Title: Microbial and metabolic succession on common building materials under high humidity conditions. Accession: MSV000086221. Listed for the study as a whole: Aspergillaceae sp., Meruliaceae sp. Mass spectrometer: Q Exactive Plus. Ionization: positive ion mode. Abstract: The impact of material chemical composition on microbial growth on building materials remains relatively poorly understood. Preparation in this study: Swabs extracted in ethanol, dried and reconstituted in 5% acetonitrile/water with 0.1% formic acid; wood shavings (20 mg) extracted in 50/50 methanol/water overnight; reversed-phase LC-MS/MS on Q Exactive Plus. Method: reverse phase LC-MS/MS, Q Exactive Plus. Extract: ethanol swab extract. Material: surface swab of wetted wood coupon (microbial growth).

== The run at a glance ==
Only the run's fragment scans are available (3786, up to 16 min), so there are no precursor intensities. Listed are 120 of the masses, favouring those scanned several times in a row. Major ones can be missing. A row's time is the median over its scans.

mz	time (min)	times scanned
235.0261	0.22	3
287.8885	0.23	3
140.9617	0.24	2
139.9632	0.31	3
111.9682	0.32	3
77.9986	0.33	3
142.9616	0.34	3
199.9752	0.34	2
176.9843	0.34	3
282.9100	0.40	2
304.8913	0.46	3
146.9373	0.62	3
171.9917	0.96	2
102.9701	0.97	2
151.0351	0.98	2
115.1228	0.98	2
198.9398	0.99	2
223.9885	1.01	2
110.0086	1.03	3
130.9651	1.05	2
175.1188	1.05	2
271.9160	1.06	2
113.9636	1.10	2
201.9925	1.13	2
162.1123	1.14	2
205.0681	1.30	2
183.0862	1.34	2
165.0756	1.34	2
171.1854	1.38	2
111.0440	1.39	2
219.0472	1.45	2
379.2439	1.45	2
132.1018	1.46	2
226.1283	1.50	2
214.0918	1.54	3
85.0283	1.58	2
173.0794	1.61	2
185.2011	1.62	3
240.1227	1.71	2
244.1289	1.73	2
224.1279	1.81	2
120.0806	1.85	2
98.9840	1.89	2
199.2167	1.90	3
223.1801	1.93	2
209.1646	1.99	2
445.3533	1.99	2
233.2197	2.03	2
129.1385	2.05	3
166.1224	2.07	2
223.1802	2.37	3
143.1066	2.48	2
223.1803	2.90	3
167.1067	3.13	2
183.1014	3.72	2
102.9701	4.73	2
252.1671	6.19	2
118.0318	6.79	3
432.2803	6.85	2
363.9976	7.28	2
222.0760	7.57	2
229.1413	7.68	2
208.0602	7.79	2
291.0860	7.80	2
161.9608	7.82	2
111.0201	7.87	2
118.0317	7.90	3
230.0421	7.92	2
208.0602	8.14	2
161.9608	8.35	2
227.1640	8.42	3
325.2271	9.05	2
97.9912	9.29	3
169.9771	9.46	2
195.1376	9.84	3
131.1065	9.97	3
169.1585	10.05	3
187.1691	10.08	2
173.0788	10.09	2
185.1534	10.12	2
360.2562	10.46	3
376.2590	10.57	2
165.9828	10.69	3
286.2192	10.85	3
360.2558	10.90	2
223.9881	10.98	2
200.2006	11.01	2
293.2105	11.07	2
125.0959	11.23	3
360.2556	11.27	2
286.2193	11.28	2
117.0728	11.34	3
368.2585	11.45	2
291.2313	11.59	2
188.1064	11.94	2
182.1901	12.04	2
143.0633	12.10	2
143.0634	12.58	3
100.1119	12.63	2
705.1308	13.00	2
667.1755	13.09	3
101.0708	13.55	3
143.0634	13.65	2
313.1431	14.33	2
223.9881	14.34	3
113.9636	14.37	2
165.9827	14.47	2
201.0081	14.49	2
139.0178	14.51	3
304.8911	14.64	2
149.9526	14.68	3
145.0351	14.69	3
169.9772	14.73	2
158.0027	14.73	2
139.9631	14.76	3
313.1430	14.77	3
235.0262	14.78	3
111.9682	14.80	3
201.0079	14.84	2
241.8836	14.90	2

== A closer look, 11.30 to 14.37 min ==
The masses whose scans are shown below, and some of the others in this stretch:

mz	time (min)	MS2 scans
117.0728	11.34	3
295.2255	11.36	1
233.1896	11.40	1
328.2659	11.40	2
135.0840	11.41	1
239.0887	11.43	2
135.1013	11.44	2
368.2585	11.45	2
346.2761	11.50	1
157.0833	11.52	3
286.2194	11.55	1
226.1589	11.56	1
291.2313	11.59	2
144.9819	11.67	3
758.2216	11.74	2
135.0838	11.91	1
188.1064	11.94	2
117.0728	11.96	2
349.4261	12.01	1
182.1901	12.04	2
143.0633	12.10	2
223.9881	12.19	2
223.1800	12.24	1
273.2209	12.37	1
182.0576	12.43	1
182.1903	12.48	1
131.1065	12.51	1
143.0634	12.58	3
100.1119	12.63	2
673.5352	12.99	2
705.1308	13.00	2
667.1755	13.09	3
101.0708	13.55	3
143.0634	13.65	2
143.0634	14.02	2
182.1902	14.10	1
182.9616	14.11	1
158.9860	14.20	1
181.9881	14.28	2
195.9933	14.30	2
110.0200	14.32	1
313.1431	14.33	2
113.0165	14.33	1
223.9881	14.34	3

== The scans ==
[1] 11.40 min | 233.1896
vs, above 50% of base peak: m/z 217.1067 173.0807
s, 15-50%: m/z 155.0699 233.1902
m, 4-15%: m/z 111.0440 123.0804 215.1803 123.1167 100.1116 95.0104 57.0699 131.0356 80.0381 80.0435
Low-mass fragments fit 123.1167 C9H15+, 123.0804 C8H11O+, 57.0699 C4H9+.

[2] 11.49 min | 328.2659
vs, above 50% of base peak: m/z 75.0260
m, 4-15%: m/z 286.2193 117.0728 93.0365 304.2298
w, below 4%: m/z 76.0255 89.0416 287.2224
Precursor loses C3H6 to 286.2193. Formula candidates: C19H38NOS+ 0.40.

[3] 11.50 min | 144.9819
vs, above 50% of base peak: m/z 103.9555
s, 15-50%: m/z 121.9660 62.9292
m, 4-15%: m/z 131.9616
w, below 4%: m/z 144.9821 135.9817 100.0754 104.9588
Reads as inorganic or metal-containing ion. Confidence 0.80.

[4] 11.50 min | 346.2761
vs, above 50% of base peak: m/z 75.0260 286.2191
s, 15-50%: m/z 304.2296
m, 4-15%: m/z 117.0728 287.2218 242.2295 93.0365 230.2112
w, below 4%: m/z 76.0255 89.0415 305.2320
Precursor loses C3H6 to 304.2296. Formula candidates: C19H40NO2S+ 0.74. Top candidate: [M+H]+ of C19H39NO2S. Under C19H40NO2S+: assigned product ions: 304.2296 C16H34NO2S+, 286.2191 C16H32NOS+, 117.0728 C6H13S+, 75.0260 C3H7S+.

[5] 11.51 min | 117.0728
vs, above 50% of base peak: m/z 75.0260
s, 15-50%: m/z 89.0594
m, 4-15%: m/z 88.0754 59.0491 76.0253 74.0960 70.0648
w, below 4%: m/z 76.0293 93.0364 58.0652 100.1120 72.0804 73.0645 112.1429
Precursor loses C3H6 to 75.0260. Ion C6H13S+, likely [M+H]+ of C6H12S; structure open. A better scan would help confirm this. Confidence 0.83.

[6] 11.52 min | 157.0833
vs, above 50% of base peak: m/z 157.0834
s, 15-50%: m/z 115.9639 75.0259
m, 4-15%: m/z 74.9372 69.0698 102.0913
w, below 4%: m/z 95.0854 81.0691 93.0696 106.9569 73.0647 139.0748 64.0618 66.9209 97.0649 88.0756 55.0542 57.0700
Low-mass fragments fit 88.0756 C4H10NO+, 73.0647 C4H9O+.

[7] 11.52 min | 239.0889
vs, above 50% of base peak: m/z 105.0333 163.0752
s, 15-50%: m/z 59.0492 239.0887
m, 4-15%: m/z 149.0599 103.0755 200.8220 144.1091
Tentatively Lactone G (AA-DEG), O=C1CCCCC(=O)OCCOCCO1 (C10H16O5, [M+Na]+). Another ion of the same compound would help confirm this. Confidence 0.58.

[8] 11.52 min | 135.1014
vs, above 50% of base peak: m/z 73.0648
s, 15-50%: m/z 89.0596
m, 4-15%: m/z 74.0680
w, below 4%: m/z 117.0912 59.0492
Precursor loses C2H6O to 89.0596. Peaks explained: 89.0596 C4H9O2+, 73.0648 C4H9O+. Likely 2-(2-Ethoxyethoxy)ethanol, CCOCCOCCO (C6H14O3, [M+H]+). Confidence 0.80. Likely class: Organooxygen compounds.
Chance of each structure for C6H14O3 [M+H]+: 2-(2-Ethoxyethoxy)ethanol, CCOCCOCCO, p=80%; other, p=20%

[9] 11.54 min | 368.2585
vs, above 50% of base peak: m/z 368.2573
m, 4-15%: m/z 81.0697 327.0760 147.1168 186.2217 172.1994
Fragment formulas: 186.2217 C12H28N+, 147.1168 C11H15+, 81.0697 C6H9+. Ion C24H34NO2+, likely [M+H]+ of C24H33NO2; structure open. Confidence 0.78.
Chance of each structure for C24H33NO2 [M+H]+: CC(C)Cc1ccc(CCC(=O)c2ccc(C3CCC(CO)C3)n2C)cc1, p=11%; other, p=89%

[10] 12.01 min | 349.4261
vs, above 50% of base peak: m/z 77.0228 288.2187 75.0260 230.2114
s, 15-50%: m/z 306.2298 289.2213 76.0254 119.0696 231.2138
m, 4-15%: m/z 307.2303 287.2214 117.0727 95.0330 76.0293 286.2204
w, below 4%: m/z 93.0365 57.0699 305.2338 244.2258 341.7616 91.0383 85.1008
Low-mass fragments fit 119.0696 C5H11O3+, 77.0228 C2H5O3+.

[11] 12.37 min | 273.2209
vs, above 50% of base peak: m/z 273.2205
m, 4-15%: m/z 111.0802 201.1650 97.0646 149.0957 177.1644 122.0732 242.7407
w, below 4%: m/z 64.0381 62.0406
Assigned ions: 111.0802 C7H11O+, 97.0646 C6H9O+. Ion formula probably C19H29O+. Confidence 0.69.

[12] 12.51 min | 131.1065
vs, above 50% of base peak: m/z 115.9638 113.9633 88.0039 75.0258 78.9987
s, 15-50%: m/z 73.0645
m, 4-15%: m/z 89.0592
Precursor loses C3H6 to 89.0592. Ion formula probably C7H15O2+. Another ion of the same compound would help confirm this. Much of the strong signal is not assigned to this ion.

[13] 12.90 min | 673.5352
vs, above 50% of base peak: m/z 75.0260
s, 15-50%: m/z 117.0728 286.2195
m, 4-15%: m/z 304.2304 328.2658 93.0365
Formula candidates: C41H73N2O3S+ 0.09.

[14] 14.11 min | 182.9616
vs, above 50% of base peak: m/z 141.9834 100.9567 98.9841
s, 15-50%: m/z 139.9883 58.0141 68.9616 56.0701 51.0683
Reads as inorganic or metal-containing ion. Confidence 0.65.

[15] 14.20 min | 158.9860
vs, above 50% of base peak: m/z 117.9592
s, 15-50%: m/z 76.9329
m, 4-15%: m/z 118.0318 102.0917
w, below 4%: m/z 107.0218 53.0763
Reads as inorganic or metal-containing ion. Confidence 0.80.

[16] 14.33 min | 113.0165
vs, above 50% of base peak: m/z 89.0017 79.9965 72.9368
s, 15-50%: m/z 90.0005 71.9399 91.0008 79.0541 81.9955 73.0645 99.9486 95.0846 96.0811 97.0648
Not annotated.

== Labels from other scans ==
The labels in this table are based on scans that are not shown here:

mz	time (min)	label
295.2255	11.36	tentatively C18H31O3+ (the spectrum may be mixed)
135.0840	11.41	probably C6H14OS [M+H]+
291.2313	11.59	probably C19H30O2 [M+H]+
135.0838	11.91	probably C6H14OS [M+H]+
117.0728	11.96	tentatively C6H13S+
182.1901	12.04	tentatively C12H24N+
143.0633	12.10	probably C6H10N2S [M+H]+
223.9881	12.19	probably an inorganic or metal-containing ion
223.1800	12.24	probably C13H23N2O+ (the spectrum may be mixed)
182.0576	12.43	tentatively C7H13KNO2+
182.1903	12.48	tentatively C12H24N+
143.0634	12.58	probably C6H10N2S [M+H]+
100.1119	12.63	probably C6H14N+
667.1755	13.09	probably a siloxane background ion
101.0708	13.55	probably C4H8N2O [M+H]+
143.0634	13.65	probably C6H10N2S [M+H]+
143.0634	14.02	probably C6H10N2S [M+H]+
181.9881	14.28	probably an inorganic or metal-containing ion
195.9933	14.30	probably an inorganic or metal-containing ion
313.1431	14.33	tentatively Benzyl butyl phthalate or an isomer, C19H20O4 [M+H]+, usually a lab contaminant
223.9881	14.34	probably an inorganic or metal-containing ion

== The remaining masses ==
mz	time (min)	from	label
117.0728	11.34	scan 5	probably C6H12S [M+H]+
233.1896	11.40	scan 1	unassigned
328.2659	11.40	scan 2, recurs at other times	unassigned (perhaps background, or a peak's tail)
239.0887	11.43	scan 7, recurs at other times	tentatively Lactone G (AA-DEG), C10H16O5 [M+Na]+, usually a lab contaminant (perhaps background, or a peak's tail)
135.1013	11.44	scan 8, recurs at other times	likely 2-(2-Ethoxyethoxy)ethanol, C6H14O3 [M+H]+, usually a lab contaminant (perhaps background, or a peak's tail)
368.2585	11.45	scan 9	probably C24H33NO2 [M+H]+
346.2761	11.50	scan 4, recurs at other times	unassigned (perhaps background, or a peak's tail)
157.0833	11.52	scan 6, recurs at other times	unassigned (perhaps background, or a peak's tail)
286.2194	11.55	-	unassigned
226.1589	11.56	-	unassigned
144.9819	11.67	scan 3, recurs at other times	probably an inorganic or metal-containing ion (perhaps background, or a peak's tail)
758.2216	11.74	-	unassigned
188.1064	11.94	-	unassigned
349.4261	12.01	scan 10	unassigned
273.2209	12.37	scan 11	tentatively C19H29O+
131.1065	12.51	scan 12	tentatively C7H15O2+ (the spectrum may be mixed)
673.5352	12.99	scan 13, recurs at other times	unassigned (perhaps background, or a peak's tail)
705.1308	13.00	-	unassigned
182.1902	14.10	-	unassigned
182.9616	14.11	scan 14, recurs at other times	probably an inorganic or metal-containing ion (perhaps background, or a peak's tail)
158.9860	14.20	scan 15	probably an inorganic or metal-containing ion
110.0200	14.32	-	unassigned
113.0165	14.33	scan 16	unassigned